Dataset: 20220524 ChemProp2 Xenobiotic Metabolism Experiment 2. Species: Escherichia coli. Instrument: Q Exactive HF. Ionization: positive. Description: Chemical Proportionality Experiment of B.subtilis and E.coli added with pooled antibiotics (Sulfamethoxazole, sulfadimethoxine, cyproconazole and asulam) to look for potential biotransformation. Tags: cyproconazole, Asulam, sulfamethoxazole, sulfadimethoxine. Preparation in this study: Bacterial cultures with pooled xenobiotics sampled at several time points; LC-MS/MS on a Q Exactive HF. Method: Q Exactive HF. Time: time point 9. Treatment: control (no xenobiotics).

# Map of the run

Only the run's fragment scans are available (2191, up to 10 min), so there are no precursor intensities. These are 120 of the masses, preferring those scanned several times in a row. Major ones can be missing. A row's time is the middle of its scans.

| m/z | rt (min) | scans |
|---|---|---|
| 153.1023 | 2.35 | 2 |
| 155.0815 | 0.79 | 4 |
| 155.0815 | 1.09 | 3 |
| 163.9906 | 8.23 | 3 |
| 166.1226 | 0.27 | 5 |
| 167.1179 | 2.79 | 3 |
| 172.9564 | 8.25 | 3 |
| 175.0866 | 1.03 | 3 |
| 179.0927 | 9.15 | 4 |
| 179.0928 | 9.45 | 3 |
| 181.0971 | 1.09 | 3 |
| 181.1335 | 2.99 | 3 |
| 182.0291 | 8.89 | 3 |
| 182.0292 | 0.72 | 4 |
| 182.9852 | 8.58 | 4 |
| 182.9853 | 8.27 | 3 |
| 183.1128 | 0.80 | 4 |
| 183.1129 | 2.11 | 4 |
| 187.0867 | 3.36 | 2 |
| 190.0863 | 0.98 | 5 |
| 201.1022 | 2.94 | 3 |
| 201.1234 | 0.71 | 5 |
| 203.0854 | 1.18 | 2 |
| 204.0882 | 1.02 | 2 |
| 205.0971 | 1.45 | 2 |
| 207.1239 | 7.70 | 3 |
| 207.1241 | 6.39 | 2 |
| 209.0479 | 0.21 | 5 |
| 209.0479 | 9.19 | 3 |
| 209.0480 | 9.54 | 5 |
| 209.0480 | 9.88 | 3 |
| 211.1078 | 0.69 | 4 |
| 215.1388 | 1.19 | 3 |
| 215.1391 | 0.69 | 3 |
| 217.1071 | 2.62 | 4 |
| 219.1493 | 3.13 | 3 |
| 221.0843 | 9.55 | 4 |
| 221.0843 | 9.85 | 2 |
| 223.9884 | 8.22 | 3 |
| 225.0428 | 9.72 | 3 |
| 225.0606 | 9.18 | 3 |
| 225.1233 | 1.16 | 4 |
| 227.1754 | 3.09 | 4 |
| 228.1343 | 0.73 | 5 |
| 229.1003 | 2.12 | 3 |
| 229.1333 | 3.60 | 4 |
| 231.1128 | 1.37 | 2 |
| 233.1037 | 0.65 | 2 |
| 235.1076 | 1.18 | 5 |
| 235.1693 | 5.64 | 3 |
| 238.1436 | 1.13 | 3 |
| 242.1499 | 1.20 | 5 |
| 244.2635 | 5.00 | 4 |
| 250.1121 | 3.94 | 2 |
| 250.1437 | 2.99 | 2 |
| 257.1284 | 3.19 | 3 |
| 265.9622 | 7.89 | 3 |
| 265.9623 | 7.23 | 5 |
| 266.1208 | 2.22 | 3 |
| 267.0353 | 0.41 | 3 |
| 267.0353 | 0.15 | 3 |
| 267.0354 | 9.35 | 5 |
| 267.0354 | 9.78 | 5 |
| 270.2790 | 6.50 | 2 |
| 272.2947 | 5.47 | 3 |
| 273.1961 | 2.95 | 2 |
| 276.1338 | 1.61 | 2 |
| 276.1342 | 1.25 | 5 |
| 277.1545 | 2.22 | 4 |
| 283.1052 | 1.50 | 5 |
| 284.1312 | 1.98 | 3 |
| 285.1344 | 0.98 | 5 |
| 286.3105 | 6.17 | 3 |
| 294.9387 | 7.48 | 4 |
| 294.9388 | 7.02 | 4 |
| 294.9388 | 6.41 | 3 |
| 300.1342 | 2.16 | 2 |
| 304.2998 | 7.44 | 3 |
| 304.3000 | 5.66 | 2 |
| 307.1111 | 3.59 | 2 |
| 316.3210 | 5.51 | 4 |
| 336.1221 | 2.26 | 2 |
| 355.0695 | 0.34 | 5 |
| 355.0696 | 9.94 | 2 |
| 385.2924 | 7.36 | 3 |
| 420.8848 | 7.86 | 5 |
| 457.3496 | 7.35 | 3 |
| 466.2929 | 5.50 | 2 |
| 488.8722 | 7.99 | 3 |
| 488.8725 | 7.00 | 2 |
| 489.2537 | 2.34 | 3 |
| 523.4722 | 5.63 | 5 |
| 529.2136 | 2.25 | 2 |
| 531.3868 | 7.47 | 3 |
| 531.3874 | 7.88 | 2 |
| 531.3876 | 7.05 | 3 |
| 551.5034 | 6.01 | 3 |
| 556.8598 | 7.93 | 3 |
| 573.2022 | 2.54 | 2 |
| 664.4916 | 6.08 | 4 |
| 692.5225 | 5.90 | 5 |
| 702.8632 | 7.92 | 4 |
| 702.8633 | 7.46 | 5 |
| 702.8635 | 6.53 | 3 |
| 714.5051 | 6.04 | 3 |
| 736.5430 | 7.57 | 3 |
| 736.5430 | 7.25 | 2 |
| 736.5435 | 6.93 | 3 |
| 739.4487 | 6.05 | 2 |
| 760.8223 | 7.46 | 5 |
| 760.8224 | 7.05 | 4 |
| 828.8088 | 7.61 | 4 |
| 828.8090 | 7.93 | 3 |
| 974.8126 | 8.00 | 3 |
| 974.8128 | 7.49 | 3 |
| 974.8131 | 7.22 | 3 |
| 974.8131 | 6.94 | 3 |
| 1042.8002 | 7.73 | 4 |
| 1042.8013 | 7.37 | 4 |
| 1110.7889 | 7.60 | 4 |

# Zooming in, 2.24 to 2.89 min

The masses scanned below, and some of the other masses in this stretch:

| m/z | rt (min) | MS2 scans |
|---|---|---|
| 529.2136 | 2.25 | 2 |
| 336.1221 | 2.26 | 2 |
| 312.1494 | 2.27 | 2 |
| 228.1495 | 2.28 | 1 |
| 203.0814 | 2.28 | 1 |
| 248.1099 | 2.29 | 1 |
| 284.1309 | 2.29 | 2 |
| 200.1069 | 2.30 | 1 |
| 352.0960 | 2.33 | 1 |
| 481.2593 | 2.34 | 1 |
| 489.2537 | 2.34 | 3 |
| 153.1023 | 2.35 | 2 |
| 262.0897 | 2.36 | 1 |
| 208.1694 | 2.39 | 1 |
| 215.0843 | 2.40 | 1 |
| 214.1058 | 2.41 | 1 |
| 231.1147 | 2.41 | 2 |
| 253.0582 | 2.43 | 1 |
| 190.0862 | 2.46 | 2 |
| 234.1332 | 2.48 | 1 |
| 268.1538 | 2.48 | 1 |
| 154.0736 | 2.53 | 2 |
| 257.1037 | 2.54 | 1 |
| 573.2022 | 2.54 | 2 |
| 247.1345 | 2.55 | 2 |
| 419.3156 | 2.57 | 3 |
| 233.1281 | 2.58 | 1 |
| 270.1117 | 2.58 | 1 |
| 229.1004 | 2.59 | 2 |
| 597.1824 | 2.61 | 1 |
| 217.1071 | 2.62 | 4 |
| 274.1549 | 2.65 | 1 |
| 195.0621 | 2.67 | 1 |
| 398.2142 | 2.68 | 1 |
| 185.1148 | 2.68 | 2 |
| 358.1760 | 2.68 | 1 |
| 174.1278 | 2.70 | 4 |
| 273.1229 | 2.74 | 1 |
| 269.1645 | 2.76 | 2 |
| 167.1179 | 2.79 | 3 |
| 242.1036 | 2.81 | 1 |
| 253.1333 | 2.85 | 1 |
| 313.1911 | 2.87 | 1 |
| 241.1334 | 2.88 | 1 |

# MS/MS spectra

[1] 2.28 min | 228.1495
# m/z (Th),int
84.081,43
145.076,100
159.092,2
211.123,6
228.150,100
C14H18N3+; most likely C14H17N3 as [M+H]+. No structure assigned.
Peak formulas, by exact mass:
- 84.081 C5H10N+
- 145.076 C9H9N2+
- 211.123 C14H15N2+
- 228.150 precursor

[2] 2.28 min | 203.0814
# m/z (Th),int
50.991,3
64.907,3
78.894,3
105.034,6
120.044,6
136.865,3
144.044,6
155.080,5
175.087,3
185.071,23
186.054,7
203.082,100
Ion formula C11H11N2O2+; adduct and structure open. Possibly formed in the source.
Peak formulas, by exact mass:
- 105.034 C7H5O+
- 120.044 C7H6NO+
- 144.044 C9H6NO+
- 175.087 C10H11N2O+
- 185.071 C11H9N2O+
- 186.054 C11H8NO2+
- 203.082 precursor

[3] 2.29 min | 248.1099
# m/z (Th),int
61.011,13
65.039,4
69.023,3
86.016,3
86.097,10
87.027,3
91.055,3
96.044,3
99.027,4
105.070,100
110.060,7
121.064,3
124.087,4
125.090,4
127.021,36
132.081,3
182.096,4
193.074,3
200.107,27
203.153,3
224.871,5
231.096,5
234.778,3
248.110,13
C14H18NOS+; most likely C14H17NOS as [M+H]+. No structure assigned. Likely class: Benzene and substituted derivatives.
Peak formulas, by exact mass:
- 61.011 C2H5S+
- 86.097 C5H12N+
- 99.027 C5H7S+
- 105.070 C8H9+
- 110.060 C6H8NO+
- 127.021 C6H7OS+
- 182.096 C13H12N+
- 200.107 C13H14NO+
- 248.110 precursor
Possible structures for C14H17NOS [M+H]+ (probability):
- CSC=CC=CC(=O)NCCc1ccccc1 (in silico) (13%)
- something else (87%)

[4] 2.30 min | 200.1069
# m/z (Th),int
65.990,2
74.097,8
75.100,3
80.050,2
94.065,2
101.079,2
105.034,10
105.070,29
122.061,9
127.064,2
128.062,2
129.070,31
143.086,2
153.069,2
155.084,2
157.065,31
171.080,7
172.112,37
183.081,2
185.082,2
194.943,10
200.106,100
Best ion formula, uncertain: C13H14NO+. The call may need more than this one scan.
Peak formulas, by exact mass:
- 80.050 C5H6N+
- 94.065 C6H8N+
- 105.034 C7H5O+
- 105.070 C8H9+
- 122.061 C7H8NO+
- 129.070 C10H9+
- 143.086 C11H11+
- 153.069 C12H9+
- 157.065 C11H9O+
- 171.080 C12H11O+
- 172.112 C12H14N+
- 183.081 C13H11O+
- 200.106 precursor

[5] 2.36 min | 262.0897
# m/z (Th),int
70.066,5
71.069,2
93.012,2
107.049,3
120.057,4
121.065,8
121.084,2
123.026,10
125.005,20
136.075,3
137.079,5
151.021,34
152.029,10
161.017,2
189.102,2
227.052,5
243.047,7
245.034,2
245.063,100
Best ion formula, uncertain: C14H16NO2S+.
Peak formulas, by exact mass:
- 70.066 C4H8N+
- 121.065 C8H9O+
- 123.026 C7H7S+
- 125.005 C6H5OS+
- 151.021 C8H7OS+
- 152.029 C8H8OS+•
- 227.052 C14H11OS+
- 245.063 C14H13O2S+

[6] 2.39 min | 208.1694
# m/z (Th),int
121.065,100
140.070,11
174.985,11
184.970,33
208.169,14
Ion formula C13H22NO+; adduct and structure open. Likely class: Phenols.
Peak formulas, by exact mass:
- 121.065 C8H9O+
- 208.169 precursor

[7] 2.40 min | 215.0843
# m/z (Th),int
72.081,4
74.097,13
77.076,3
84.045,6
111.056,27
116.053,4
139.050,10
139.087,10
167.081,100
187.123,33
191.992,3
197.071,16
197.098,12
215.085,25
Best ion formula, uncertain: C9H15N2O2S+.
Peak formulas, by exact mass:
- 74.097 C4H12N+
- 84.045 C4H6NO+
- 111.056 C5H7N2O+
- 139.050 C6H7N2O2+
- 139.087 C7H11N2O+
- 167.081 C8H11N2O2+
- 215.085 precursor

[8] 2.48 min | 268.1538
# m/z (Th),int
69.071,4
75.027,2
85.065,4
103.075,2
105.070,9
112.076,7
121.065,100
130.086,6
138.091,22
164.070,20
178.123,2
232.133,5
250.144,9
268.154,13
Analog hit: 3-hydroxypentanoyl tyramine | CCC(O)CC(=O)NCCc1ccc(O)cc1 | [M+H]+ | delta +30.0106 | +CH2O. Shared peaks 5, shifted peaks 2. Formula C14H21NO4, [M+H]+. Treat the relationship as a lead only.
Peak formulas, by exact mass:
- 85.065 C5H9O+
- 121.065 C8H9O+
- 130.086 C6H12NO2+
- 138.091 C8H12NO+
- 164.070 C9H10NO2+
- 250.144 C14H20NO3+
- 268.154 precursor

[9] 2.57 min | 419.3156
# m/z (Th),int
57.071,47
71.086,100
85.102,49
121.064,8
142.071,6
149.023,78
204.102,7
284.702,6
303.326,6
C26H43O4+; most likely C26H42O4 as [M+H]+. No structure assigned. Likely class: Benzene and substituted derivatives.
Peak formulas, by exact mass:
- 57.071 C4H9+
- 71.086 C5H11+
- 85.102 C6H13+
- 121.064 C8H9O+
- 149.023 C8H5O3+

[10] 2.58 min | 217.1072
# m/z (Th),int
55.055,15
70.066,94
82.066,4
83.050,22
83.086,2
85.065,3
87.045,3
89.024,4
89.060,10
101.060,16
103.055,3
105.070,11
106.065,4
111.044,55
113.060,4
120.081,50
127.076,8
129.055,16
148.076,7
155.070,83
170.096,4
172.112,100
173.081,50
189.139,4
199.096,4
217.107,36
Losses from the precursor: C6H10O5 to 55.055. Low-mass fragments fit 155.070 C8H11O3+, 129.055 C6H9O3+, 127.076 C7H11O2+, 120.081 C8H10N+, 111.044 C6H7O2+, 101.060 C5H9O2+, 89.060 C4H9O2+, 83.050 C5H7O+, 70.066 C4H8N+. Commonly read as 120.081 (phenylalanine immonium), 70.066 (proline immonium), though other structures fit.

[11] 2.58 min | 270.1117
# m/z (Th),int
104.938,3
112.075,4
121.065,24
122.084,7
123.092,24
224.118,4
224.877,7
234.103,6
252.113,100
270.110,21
Low-mass fragments fit 123.092 C7H11N2+, 121.065 C8H9O+.

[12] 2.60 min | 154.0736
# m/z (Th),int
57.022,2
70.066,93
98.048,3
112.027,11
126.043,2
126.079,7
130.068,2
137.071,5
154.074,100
Losses from the precursor: C3H6 to 112.027. Low-mass fragments fit 137.071 C7H9N2O+.

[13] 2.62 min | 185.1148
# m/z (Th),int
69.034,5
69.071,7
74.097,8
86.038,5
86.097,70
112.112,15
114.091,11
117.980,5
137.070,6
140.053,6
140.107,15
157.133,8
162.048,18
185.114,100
Low-mass fragments fit 140.107 C8H14NO+, 114.091 C6H12NO+, 112.112 C7H14N+.

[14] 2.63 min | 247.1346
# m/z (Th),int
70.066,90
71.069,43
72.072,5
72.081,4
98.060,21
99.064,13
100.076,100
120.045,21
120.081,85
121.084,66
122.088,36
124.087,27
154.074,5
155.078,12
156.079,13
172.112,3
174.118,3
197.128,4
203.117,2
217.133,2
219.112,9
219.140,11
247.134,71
Losses from the precursor: CO to 219.140. Low-mass fragments fit 124.087 C6H10N3+, 70.066 C4H8N+. Commonly read as 70.066 (proline immonium), though other structures fit.

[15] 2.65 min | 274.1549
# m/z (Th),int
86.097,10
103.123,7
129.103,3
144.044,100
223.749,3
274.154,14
C15H20N3O2+; most likely C15H19N3O2 as [M+H]+. No structure assigned. Likely class: Indoles and derivatives.
Peak formulas, by exact mass:
- 86.097 C5H12N+
- 103.123 C5H15N2+
- 144.044 C9H6NO+
- 274.154 precursor
Possible structures for C15H19N3O2 [M+H]+ (probability):
- NCCCCCNC(=O)C(=O)c1c[nH]c2ccccc12 (in silico) (23%)
- something else (77%)

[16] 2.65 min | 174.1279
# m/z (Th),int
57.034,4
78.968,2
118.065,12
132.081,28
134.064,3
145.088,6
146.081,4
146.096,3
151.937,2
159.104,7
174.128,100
Likely 2,2,4-Trimethyl-1,2-dihydroquinoline, CC1=CC(C)(C)Nc2ccccc21 (C12H15N, [M+H]+).
Peak formulas, by exact mass:
- 118.065 C8H8N+
- 132.081 C9H10N+
- 145.088 C10H11N+•
- 146.096 C10H12N+
- 159.104 C11H13N+•
- 174.128 precursor
Possible structures for C12H15N [M+H]+ (probability):
- 2,2,4-Trimethyl-1,2-dihydroquinoline, CC1=CC(C)(C)Nc2ccccc21 (75%)
- something else (25%)

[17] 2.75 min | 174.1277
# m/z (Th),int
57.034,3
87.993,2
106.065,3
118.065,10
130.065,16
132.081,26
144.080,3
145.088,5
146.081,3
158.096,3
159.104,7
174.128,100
Likely 2,2,4-Trimethyl-1,2-dihydroquinoline, CC1=CC(C)(C)Nc2ccccc21 (C12H15N, [M+H]+). Likely class: Quinolines and derivatives.
Peak formulas, by exact mass:
- 106.065 C7H8N+
- 118.065 C8H8N+
- 130.065 C9H8N+
- 132.081 C9H10N+
- 144.080 C10H10N+
- 145.088 C10H11N+•
- 158.096 C11H12N+
- 159.104 C11H13N+•
- 174.128 precursor
Possible structures for C12H15N [M+H]+ (probability):
- 2,2,4-Trimethyl-1,2-dihydroquinoline, CC1=CC(C)(C)Nc2ccccc21 (85%)
- something else (15%)

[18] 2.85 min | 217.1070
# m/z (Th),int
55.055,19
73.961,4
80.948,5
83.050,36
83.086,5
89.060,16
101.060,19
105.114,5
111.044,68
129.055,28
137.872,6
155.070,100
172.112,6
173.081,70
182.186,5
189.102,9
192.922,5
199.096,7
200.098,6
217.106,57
Tentatively Lactone G (AA-DEG), O=C1CCCCC(=O)OCCOCCO1 (C10H16O5, [M+H]+).
Peak formulas, by exact mass:
- 55.055 C4H7+
- 83.050 C5H7O+
- 83.086 C6H11+
- 89.060 C4H9O2+
- 101.060 C5H9O2+
- 111.044 C6H7O2+
- 129.055 C6H9O3+
- 155.070 C8H11O3+
- 173.081 C8H13O4+
- 199.096 C10H15O4+
- 217.106 precursor
Possible structures for C10H16O5 [M+H]+ (probability):
- Lactone G (AA-DEG), O=C1CCCCC(=O)OCCOCCO1 (60%)
- something else (40%)

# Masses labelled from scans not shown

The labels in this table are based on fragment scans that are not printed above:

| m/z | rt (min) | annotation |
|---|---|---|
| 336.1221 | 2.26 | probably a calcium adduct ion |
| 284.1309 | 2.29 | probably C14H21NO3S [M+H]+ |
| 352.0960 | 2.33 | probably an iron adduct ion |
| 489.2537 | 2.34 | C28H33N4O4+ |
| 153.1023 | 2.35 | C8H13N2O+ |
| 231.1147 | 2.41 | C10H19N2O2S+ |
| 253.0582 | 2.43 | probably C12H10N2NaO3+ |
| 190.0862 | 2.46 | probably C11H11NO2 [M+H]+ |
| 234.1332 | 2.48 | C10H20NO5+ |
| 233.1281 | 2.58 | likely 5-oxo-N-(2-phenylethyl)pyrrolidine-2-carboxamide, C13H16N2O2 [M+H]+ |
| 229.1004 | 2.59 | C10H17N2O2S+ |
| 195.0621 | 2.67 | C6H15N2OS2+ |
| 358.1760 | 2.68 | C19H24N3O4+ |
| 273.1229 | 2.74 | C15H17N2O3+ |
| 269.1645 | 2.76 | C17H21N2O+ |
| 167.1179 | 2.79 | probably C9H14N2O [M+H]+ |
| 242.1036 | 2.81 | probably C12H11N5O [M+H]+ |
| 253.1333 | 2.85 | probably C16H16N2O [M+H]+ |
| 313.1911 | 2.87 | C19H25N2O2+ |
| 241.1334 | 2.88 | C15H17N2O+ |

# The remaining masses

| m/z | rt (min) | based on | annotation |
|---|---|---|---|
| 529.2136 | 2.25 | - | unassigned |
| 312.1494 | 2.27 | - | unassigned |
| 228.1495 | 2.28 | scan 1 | probably C14H17N3 [M+H]+ |
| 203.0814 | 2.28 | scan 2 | C11H11N2O2+ |
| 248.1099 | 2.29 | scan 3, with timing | probably [M+H-2H2O]+ of the molecule that gives 284.1309 (C14H21NO3S) |
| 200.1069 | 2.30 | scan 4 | tentatively C13H14NO+ |
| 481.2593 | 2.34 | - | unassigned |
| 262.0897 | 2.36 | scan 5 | tentatively C14H16NO2S+ |
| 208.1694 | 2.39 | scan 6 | C13H22NO+ |
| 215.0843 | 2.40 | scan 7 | tentatively C9H15N2O2S+ |
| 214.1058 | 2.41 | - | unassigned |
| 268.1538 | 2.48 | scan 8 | probably C14H21NO4 [M+H]+ |
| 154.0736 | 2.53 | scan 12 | unassigned |
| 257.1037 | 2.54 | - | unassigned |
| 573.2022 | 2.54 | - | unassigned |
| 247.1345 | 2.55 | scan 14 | unassigned |
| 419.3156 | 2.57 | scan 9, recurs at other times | probably C26H42O4 [M+H]+ (perhaps background, or a peak's tail) |
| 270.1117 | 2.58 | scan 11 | unassigned |
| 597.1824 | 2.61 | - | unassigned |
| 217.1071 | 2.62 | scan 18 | tentatively Lactone G (AA-DEG), C10H16O5 [M+H]+, usually a lab contaminant |
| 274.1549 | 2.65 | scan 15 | probably C15H19N3O2 [M+H]+ |
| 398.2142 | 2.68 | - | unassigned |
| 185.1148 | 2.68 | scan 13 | unassigned |
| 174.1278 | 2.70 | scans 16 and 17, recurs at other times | likely 2,2,4-Trimethyl-1,2-dihydroquinoline, C12H15N [M+H]+, usually a lab contaminant (perhaps background, or a peak's tail) |

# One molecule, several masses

- At 2.29 min, 2 masses probably come from one molecule, C14H21NO3S: 284.1309 [M+H]+ and 248.1099 [M+H-2H2O]+.